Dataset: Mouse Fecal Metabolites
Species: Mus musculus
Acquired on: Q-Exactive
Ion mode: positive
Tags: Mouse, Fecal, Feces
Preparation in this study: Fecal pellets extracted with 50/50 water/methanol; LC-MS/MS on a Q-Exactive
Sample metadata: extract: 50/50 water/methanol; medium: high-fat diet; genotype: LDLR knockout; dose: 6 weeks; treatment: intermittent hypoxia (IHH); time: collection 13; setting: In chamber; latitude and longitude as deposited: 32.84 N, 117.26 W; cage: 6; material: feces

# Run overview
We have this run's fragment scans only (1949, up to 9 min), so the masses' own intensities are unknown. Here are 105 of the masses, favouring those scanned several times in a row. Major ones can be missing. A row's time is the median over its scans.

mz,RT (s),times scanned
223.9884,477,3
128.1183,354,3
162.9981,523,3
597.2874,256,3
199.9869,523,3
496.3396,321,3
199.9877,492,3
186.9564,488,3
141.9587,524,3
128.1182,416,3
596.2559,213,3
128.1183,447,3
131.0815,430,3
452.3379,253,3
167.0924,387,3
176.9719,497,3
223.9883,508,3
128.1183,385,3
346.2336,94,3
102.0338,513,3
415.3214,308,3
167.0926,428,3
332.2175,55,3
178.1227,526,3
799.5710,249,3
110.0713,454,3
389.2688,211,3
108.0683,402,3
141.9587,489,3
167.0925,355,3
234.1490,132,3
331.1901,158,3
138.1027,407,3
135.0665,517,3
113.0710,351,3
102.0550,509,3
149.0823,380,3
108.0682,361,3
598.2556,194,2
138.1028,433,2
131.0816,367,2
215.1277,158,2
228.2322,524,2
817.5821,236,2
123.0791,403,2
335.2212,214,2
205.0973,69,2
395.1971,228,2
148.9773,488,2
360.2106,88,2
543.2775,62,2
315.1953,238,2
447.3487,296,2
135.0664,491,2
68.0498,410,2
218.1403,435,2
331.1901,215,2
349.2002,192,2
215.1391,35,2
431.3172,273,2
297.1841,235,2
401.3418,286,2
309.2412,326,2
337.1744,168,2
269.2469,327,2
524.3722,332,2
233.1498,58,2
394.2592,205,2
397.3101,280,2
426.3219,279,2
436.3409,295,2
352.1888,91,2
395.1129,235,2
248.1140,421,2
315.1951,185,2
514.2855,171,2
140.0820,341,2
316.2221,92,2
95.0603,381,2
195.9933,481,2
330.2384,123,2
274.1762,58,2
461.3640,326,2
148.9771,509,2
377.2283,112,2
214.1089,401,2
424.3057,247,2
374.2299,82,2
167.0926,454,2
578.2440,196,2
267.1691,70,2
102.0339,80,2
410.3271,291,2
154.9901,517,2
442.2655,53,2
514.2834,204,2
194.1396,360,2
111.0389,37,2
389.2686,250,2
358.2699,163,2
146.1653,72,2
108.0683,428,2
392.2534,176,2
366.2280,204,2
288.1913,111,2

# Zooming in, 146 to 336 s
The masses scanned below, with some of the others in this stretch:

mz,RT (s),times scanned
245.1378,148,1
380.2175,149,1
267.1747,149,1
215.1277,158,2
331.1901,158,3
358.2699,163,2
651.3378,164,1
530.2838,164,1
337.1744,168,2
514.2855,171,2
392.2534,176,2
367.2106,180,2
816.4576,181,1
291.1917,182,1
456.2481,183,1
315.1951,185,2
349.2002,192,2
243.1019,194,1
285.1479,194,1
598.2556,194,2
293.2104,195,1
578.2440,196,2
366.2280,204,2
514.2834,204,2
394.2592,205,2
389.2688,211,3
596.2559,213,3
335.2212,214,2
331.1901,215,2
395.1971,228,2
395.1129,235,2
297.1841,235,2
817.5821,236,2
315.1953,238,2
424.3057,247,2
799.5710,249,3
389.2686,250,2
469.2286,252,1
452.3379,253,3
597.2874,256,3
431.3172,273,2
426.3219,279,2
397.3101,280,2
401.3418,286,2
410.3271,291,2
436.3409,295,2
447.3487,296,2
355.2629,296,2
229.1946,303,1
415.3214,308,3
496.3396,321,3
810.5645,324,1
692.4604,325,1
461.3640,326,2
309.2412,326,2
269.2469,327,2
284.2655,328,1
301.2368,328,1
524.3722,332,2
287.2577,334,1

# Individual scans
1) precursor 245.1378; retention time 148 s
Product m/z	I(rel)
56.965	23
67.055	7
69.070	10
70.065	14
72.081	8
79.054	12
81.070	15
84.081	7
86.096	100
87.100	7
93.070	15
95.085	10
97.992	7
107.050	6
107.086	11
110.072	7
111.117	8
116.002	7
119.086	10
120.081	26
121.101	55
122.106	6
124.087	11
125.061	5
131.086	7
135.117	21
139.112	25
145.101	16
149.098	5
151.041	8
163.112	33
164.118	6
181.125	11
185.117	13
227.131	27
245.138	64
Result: Precursor loses C2H4O2 to 185.117. By mass alone: 145.101 C11H13+, 135.117 C10H15+, 131.086 C10H11+, 121.101 C9H13+, 120.081 C8H10N+, 119.086 C9H11+, 111.117 C8H15+, 107.086 C8H11+, 95.085 C7H11+, 93.070 C7H9+, 86.096 C5H12N+, 84.081 C5H10N+, 81.070 C6H9+, 79.054 C6H7+, 72.081 C4H10N+, 70.065 C4H8N+, 69.070 C5H9+, 67.055 C5H7+. Commonly read as 120.081 (phenylalanine immonium), 86.096 (leucine or isoleucine immonium), though other structures fit.

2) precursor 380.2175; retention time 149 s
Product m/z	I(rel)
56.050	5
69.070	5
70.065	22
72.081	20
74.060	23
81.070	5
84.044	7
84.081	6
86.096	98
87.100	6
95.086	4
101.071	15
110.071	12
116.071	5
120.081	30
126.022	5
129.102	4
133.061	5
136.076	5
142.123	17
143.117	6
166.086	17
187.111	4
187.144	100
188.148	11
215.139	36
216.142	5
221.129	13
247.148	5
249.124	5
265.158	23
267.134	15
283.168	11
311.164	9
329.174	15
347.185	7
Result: Tentatively Thr-Ile-Phe, CCC(C)C(NC(=O)C(N)C(C)O)C(=O)NC(Cc1ccccc1)C(=O)O or a related isomer (C19H29N3O5, [M+H]+). Confidence 0.52. Class: Polypeptides.
Fragment ions: 56.050: C3H6N+; 69.070: C5H9+; 70.065: C4H8N+; 72.081: C4H10N+; 74.060: C3H8NO+; 81.070: C6H9+; 84.044: C4H6NO+; 84.081: C5H10N+; 86.096: C5H12N+; 95.086: C7H11+; 101.071: C4H9N2O+; 110.071: C5H8N3+; 116.071: C5H10NO2+; 120.081: C8H10N+; 133.061: C4H9N2O3+; 136.076: C8H10NO+; 142.123: C8H16NO+; 143.117: C7H15N2O+; 166.086: C9H12NO2+; 187.144: C9H19N2O2+; 215.139: C10H19N2O3+; 221.129: C12H17N2O2+; 249.124: C13H17N2O3+; 265.158: C17H19N3+•; 267.134: C13H19N2O4+; 283.168: C17H21N3O+•; 329.174: C18H23N3O3+•

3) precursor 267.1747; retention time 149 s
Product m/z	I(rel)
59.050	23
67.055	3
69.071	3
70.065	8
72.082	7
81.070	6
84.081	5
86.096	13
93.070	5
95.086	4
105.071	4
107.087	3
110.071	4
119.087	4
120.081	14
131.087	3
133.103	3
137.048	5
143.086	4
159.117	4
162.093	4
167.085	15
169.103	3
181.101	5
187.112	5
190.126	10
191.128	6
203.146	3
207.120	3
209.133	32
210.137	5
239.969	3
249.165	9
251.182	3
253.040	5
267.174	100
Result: Formula candidates: C11H27N2O3S+, score 0.22. Precursor loses H2O to 249.165. By mass alone: 159.117 C12H15+, 143.086 C11H11+, 95.086 C7H11+, 93.070 C7H9+, 86.096 C5H12N+, 81.070 C6H9+, 72.082 C4H10N+, 69.071 C5H9+, 67.055 C5H7+, 59.050 C3H7O+. Commonly read as 86.096 (leucine or isoleucine immonium), though other structures fit.

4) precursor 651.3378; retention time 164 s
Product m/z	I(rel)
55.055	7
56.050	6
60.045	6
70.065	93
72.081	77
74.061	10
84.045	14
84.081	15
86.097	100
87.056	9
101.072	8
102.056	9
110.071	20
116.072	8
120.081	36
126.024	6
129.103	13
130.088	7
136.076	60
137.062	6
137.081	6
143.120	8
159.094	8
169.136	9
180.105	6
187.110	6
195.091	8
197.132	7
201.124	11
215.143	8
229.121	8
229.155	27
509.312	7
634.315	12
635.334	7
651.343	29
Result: Formula candidates: C35H47N4O8+, score 0.15. Precursor loses NH3 to 634.315. By mass alone: 136.076 C8H10NO+, 120.081 C8H10N+, 102.056 C4H8NO2+, 101.072 C4H9N2O+, 87.056 C3H7N2O+, 86.097 C5H12N+, 84.081 C5H10N+, 84.045 C4H6NO+, 74.061 C3H8NO+, 72.081 C4H10N+, 70.065 C4H8N+, 60.045 C2H6NO+, 56.050 C3H6N+, 55.055 C4H7+. Commonly read as 136.076 (tyrosine immonium), 120.081 (phenylalanine immonium), 86.097 (leucine or isoleucine immonium), though other structures fit.

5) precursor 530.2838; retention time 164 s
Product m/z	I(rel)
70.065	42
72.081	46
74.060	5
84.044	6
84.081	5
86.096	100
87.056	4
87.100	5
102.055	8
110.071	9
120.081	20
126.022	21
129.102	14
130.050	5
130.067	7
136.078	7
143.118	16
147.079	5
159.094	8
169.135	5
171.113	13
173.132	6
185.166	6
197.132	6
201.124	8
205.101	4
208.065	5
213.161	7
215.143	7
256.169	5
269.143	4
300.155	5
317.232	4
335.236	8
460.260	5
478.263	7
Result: By mass alone: 130.050 C5H8NO3+, 120.081 C8H10N+, 102.055 C4H8NO2+, 86.096 C5H12N+, 84.044 C4H6NO+, 74.060 C3H8NO+, 72.081 C4H10N+, 70.065 C4H8N+. Commonly read as 120.081 (phenylalanine immonium), 86.096 (leucine or isoleucine immonium), 70.065 (proline immonium), though other structures fit.

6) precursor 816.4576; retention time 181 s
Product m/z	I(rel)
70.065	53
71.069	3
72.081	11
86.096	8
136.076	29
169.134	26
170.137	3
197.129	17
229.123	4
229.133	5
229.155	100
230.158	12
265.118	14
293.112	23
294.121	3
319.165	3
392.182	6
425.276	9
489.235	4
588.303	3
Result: By mass alone: 86.096 C5H12N+, 72.081 C4H10N+, 70.065 C4H8N+. Commonly read as 70.065 (proline immonium), though other structures fit.

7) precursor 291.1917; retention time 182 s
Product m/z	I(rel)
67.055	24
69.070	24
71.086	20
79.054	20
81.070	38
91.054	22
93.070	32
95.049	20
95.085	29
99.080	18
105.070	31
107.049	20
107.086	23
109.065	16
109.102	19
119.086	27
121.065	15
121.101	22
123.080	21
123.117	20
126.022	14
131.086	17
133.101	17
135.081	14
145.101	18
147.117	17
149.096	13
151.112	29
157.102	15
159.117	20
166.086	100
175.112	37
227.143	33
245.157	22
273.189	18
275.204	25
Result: By mass alone: 123.117 C9H15+, 121.101 C9H13+, 109.102 C8H13+, 107.086 C8H11+, 95.085 C7H11+, 93.070 C7H9+, 91.054 C7H7+, 81.070 C6H9+, 79.054 C6H7+, 71.086 C5H11+, 69.070 C5H9+, 67.055 C5H7+. Commonly read as 91.054 (benzyl or tropylium), though other structures fit.

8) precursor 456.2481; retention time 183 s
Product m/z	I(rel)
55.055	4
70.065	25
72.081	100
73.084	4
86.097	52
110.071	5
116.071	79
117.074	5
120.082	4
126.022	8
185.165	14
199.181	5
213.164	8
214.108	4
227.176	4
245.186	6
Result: Formula candidates: C25H34N3O5+, score 0.41. By mass alone: 116.071 C5H10NO2+, 86.097 C5H12N+, 72.081 C4H10N+, 70.065 C4H8N+. Commonly read as 86.097 (leucine or isoleucine immonium), 70.065 (proline immonium), though other structures fit.

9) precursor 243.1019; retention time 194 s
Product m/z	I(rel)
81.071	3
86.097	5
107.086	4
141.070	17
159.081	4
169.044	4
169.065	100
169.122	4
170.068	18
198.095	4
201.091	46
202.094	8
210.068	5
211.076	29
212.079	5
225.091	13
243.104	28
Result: Composition C15H15O3+; not identified further. Confidence 1.00.
Fragment ions: 141.070: C11H9+; 169.065: C12H9O+ (C3H6O2 lost); 201.091: C13H13O2+ (C2H2O lost); 211.076: C14H11O2+ (CH4O lost); 225.091: C15H13O2+ (H2O lost); 243.104: precursor

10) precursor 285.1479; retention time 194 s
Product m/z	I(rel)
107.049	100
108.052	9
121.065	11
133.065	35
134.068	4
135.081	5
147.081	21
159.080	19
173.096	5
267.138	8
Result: [M+H-H2O]+ of Enterodiol (C18H22O4); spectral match. OCC(Cc1cccc(O)c1)C(CO)Cc1cccc(O)c1. Compound class: Dibenzylbutane lignans.
Fragment ions: 107.049: C7H7O+; 121.065: C8H9O+; 133.065: C9H9O+; 135.081: C9H11O+; 147.081: C10H11O+; 159.080: C11H11O+; 173.096: C12H13O+; 267.138: C18H19O2+ (H2O lost)

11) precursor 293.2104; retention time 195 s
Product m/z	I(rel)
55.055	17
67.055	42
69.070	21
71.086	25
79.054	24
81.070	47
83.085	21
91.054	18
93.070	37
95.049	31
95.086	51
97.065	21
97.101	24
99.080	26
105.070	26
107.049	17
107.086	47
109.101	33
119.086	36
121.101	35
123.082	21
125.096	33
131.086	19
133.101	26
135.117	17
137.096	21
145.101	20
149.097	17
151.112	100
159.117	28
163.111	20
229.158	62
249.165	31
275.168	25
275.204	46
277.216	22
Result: Composition C18H29O3+; not identified further. Confidence 1.00.
Fragment ions: 55.055: C4H7+; 67.055: C5H7+; 69.070: C5H9+; 71.086: C5H11+; 79.054: C6H7+; 81.070: C6H9+; 83.085: C6H11+; 91.054: C7H7+; 93.070: C7H9+; 95.049: C6H7O+; 95.086: C7H11+; 97.065: C6H9O+; 97.101: C7H13+; 99.080: C6H11O+; 105.070: C8H9+; 107.049: C7H7O+; 107.086: C8H11+; 109.101: C8H13+; 119.086: C9H11+; 121.101: C9H13+; 125.096: C8H13O+; 131.086: C10H11+; 133.101: C10H13+; 135.117: C10H15+; 137.096: C9H13O+; 145.101: C11H13+; 149.097: C10H13O+; 151.112: C10H15O+; 159.117: C12H15+; 163.111: C11H15O+; 229.158: C16H21O+

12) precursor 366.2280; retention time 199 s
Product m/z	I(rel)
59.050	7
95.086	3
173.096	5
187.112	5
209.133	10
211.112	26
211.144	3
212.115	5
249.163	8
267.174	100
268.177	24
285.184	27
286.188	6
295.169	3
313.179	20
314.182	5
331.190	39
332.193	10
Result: Likely formula C20H28O5 ([M+NH4]+, ion C20H32NO5+). Confidence 0.95. Class: Prenol lipids.
Fragment ions: 59.050: C3H7O+; 173.096: C12H13O+; 187.112: C13H15O+; 249.163: C19H21+; 267.174: C19H23O+; 285.184: C19H25O2+; 313.179: C20H25O3+ (2 H2O + NH3 lost); 331.190: C20H27O4+ (H2O + NH3 lost)

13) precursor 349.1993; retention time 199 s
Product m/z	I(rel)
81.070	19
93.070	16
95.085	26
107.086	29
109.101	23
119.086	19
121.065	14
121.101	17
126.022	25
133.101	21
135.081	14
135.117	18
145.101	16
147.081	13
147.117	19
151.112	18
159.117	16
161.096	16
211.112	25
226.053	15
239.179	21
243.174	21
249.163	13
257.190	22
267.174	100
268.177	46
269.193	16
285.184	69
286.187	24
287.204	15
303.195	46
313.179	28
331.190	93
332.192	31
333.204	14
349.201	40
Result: Likely formula C20H28O5 ([M+H]+, ion C20H29O5+). Confidence 0.98. Class: Prenol lipids.
Fragment ions: 81.070: C6H9+; 93.070: C7H9+; 95.085: C7H11+; 107.086: C8H11+; 109.101: C8H13+; 119.086: C9H11+; 121.065: C8H9O+; 121.101: C9H13+; 133.101: C10H13+; 135.081: C9H11O+; 135.117: C10H15+; 145.101: C11H13+; 147.081: C10H11O+; 147.117: C11H15+; 151.112: C10H15O+; 159.117: C12H15+; 161.096: C11H13O+; 239.179: C18H23+; 243.174: C17H23O+; 249.163: C19H21+; 257.190: C18H25O+ (C2H4O4 lost); 267.174: C19H23O+; 285.184: C19H25O2+ (CH2O2 + H2O lost); 303.195: C19H27O3+ (CH2O2 lost); 313.179: C20H25O3+ (2 H2O lost); 331.190: C20H27O4+ (H2O lost); 349.201: precursor

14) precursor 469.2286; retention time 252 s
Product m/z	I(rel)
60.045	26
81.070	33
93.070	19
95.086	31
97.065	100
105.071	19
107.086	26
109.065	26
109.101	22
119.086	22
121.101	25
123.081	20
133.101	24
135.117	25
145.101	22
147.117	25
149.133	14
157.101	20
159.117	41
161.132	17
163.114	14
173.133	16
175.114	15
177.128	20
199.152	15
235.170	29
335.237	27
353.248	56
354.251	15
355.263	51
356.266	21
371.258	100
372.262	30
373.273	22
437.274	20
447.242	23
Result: Likely formula C24H36O7S ([M+H]+, ion C24H37O7S+). Confidence 0.88. Class: Steroids and steroid derivatives.
Fragment ions: 81.070: C6H9+; 93.070: C7H9+; 95.086: C7H11+; 97.065: C6H9O+; 107.086: C8H11+; 109.065: C7H9O+; 109.101: C8H13+; 119.086: C9H11+; 121.101: C9H13+; 123.081: C8H11O+; 133.101: C10H13+; 135.117: C10H15+; 145.101: C11H13+; 147.117: C11H15+; 149.133: C11H17+; 157.101: C12H13+; 159.117: C12H15+; 161.132: C12H17+; 173.133: C13H17+; 175.114: C9H19OS+; 177.128: C12H17O+; 199.152: C12H23S+; 235.170: C15H23O2+; 371.258: C24H35O3+ (H2O4S lost); 373.273: C24H37O3+ (O4S lost)

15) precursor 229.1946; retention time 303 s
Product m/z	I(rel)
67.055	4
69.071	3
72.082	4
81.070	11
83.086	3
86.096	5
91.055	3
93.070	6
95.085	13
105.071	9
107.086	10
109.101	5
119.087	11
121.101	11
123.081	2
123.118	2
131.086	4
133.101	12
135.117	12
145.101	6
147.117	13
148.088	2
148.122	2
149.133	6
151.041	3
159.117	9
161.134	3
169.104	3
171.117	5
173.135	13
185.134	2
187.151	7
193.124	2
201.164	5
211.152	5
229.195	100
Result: Precursor loses C2H4 to 201.164. By mass alone: 171.117 C13H15+, 159.117 C12H15+, 149.133 C11H17+, 147.117 C11H15+, 145.101 C11H13+, 135.117 C10H15+, 133.101 C10H13+, 131.086 C10H11+, 121.101 C9H13+, 109.101 C8H13+, 107.086 C8H11+, 95.085 C7H11+, 93.070 C7H9+, 91.055 C7H7+, 83.086 C6H11+, 81.070 C6H9+, 69.071 C5H9+, 67.055 C5H7+. Commonly read as 91.055 (benzyl or tropylium), though other structures fit.

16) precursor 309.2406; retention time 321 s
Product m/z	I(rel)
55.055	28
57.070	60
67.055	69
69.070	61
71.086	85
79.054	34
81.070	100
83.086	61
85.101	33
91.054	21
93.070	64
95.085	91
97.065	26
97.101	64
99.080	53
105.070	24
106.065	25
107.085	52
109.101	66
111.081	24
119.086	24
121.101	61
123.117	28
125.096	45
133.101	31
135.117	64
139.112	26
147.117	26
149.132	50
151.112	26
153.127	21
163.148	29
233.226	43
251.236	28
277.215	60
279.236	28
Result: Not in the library, but it fragments like FA 18:2;O offset by +12.0000 = +C. That gives C19H32O3 ([M+H]+). The formula is firmer than the structure.
Fragment ions: 55.055: C4H7+; 57.070: C4H9+; 67.055: C5H7+; 69.070: C5H9+; 71.086: C5H11+; 79.054: C6H7+; 81.070: C6H9+; 83.086: C6H11+; 85.101: C6H13+; 91.054: C7H7+; 93.070: C7H9+; 95.085: C7H11+; 97.065: C6H9O+; 97.101: C7H13+; 99.080: C6H11O+; 105.070: C8H9+; 107.085: C8H11+; 109.101: C8H13+; 111.081: C7H11O+; 119.086: C9H11+; 121.101: C9H13+; 123.117: C9H15+; 125.096: C8H13O+; 133.101: C10H13+; 135.117: C10H15+; 139.112: C9H15O+; 147.117: C11H15+; 149.132: C11H17+; 151.112: C10H15O+; 153.127: C10H17O+; 163.148: C12H19+

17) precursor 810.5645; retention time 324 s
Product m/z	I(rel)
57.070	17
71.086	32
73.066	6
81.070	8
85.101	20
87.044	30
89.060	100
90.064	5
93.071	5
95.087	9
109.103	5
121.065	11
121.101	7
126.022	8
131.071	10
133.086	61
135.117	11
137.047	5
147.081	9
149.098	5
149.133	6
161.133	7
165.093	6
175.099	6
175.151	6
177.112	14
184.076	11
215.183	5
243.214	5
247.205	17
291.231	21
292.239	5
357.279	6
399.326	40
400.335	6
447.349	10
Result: By mass alone: 161.133 C12H17+, 149.133 C11H17+, 135.117 C10H15+, 131.071 C6H11O3+, 121.101 C9H13+, 95.087 C7H11+, 93.071 C7H9+, 89.060 C4H9O2+, 87.044 C4H7O2+, 85.101 C6H13+, 81.070 C6H9+, 73.066 C4H9O+, 71.086 C5H11+, 57.070 C4H9+. Commonly read as 89.060 (polyethylene glycol unit), though other structures fit.

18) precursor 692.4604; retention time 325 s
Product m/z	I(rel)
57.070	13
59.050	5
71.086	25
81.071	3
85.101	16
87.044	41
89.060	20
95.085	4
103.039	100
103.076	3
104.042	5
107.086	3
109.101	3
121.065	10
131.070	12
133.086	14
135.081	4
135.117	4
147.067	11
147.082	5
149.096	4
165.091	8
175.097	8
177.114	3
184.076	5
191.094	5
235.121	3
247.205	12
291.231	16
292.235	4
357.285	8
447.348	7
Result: Likely formula C35H62O12 ([M+NH4]+, ion C35H66NO12+). Confidence 0.98.
Chance of each structure for C35H62O12 [M+NH4]+: CCCCCCCCCc1ccc(OCCOCCOCCOCCOCCOCCOCCOCCOCCOCC(=O)O)cc1: 48%; CCC(C)CCC(CC)c1ccc(OCCOCCOCCOCCOCCOCCOCCOCCOCCOCC(=O)O)cc1: 7%; something else: 45%
Fragment ions: 57.070: C4H9+; 59.050: C3H7O+; 71.086: C5H11+; 85.101: C6H13+; 87.044: C4H7O2+; 89.060: C4H9O2+; 95.085: C7H11+; 103.039: C4H7O3+; 121.065: C8H9O+; 131.070: C6H11O3+; 133.086: C6H13O3+; 165.091: C10H13O2+; 175.097: C8H15O4+; 184.076: C12H10NO+; 247.205: C17H27O+; 291.231: C19H31O2+

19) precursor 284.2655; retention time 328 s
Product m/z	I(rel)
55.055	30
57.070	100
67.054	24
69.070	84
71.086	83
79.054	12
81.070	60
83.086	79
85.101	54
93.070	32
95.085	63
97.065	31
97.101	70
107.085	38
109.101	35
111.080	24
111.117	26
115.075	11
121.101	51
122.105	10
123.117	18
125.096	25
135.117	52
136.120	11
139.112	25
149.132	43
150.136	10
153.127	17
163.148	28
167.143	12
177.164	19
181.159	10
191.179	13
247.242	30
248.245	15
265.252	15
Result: Precursor loses 2 H2O to 248.245. By mass alone: 83.086 C6H11+, 81.070 C6H9+, 79.054 C6H7+, 71.086 C5H11+, 69.070 C5H9+, 67.054 C5H7+, 57.070 C4H9+, 55.055 C4H7+.

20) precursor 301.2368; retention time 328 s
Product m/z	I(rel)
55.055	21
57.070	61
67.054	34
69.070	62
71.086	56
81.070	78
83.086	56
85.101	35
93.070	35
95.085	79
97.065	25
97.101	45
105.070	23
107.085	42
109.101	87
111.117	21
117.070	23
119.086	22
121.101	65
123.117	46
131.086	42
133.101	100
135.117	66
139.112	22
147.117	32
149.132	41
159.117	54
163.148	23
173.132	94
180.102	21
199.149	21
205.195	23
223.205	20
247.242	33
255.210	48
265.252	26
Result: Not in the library, but it fragments like MG 16:1 offset by -28.0313 = -C2H4. Ion C17H33O4+, neutral C17H32O4. The scaffold is a hypothesis.
Fragment ions: 55.055: C4H7+; 57.070: C4H9+; 67.054: C5H7+; 69.070: C5H9+; 71.086: C5H11+; 81.070: C6H9+; 83.086: C6H11+; 85.101: C6H13+; 93.070: C7H9+; 95.085: C7H11+; 97.065: C6H9O+; 97.101: C7H13+; 105.070: C8H9+; 107.085: C8H11+; 109.101: C8H13+; 111.117: C8H15+; 117.070: C9H9+; 119.086: C9H11+; 121.101: C9H13+; 123.117: C9H15+; 131.086: C10H11+; 133.101: C10H13+; 135.117: C10H15+; 139.112: C9H15O+; 147.117: C11H15+; 149.132: C11H17+; 159.117: C12H15+; 163.148: C12H19+; 199.149: C15H19+

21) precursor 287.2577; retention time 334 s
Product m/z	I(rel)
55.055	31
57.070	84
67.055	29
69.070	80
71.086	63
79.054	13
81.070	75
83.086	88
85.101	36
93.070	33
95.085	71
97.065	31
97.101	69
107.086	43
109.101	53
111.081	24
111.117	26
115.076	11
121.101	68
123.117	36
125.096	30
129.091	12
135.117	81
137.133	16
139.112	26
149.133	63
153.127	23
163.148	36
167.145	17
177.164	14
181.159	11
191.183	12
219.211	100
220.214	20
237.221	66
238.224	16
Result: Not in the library, but it fragments like 16-hydroxypalmitic acid (O=C(O)CCCCCCCCCCCCCCCO) offset by +14.0157 = +CH2. Ion C17H35O3+, neutral C17H34O3. Likely change: one more CH2 (methylated form or homolog).
Fragment ions: 55.055: C4H7+; 57.070: C4H9+; 67.055: C5H7+; 69.070: C5H9+; 71.086: C5H11+; 79.054: C6H7+; 81.070: C6H9+; 83.086: C6H11+; 85.101: C6H13+; 93.070: C7H9+; 95.085: C7H11+; 97.065: C6H9O+; 97.101: C7H13+; 107.086: C8H11+; 109.101: C8H13+; 111.081: C7H11O+; 111.117: C8H15+; 115.076: C6H11O2+; 121.101: C9H13+; 123.117: C9H15+; 125.096: C8H13O+; 129.091: C7H13O2+; 135.117: C10H15+; 137.133: C10H17+; 139.112: C9H15O+; 149.133: C11H17+; 153.127: C10H17O+; 219.211: C16H27+; 237.221: C16H29O+

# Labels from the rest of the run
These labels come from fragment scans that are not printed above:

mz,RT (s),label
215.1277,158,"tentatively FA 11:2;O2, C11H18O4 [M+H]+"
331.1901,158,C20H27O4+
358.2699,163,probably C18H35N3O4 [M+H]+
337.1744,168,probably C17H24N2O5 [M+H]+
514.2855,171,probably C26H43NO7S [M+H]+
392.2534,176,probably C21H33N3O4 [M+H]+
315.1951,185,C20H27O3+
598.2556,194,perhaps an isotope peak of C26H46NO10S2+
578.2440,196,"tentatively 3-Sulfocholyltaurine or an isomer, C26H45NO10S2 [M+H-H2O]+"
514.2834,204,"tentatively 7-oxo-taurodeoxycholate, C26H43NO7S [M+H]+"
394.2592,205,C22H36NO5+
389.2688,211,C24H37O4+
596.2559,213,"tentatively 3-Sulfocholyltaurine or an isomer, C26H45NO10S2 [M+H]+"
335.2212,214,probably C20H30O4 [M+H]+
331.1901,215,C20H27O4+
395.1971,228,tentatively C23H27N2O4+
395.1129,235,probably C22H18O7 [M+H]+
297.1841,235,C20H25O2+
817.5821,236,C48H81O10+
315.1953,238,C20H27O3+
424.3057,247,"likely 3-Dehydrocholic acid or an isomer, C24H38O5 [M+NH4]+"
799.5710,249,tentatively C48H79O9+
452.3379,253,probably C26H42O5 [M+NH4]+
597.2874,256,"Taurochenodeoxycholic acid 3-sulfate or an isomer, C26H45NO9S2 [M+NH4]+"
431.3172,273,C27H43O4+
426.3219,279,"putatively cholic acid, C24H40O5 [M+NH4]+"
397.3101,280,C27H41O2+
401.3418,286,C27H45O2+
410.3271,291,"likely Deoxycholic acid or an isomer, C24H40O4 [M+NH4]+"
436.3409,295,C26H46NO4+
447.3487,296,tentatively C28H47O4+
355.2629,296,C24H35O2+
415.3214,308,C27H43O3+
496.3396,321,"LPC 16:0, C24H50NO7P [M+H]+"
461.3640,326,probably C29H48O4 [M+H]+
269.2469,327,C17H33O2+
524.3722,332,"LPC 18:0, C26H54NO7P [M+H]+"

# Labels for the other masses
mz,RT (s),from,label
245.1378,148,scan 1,unknown
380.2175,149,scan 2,"tentatively Thr-Ile-Phe or an isomer, C19H29N3O5 [M+H]+"
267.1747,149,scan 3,unknown
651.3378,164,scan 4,unknown
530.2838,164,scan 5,unknown
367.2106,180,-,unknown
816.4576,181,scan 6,unknown
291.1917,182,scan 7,unknown
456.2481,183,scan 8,unknown
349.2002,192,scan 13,probably C20H28O5 [M+H]+
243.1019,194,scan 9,C15H15O3+
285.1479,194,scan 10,"putatively Enterodiol, C18H22O4 [M+H-H2O]+"
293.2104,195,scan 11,C18H29O3+
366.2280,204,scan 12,probably C20H28O5 [M+NH4]+
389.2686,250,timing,probably [M+H-H2O]+ of the molecule that gives 424.3057 (likely 3-Dehydrocholic acid or an isomer)
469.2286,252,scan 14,probably C24H36O7S [M+H]+
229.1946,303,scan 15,unknown
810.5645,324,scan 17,unknown
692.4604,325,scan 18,probably C35H62O12 [M+NH4]+
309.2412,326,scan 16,probably C19H32O3 [M+H]+
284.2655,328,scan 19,unknown
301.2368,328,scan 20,C17H33O4+
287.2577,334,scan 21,C17H35O3+

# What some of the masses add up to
- At 247 s, 2 masses probably come from one molecule, likely 3-Dehydrocholic acid or an isomer (C24H38O5): 424.3057 [M+NH4]+ and 389.2686 [M+H-H2O]+.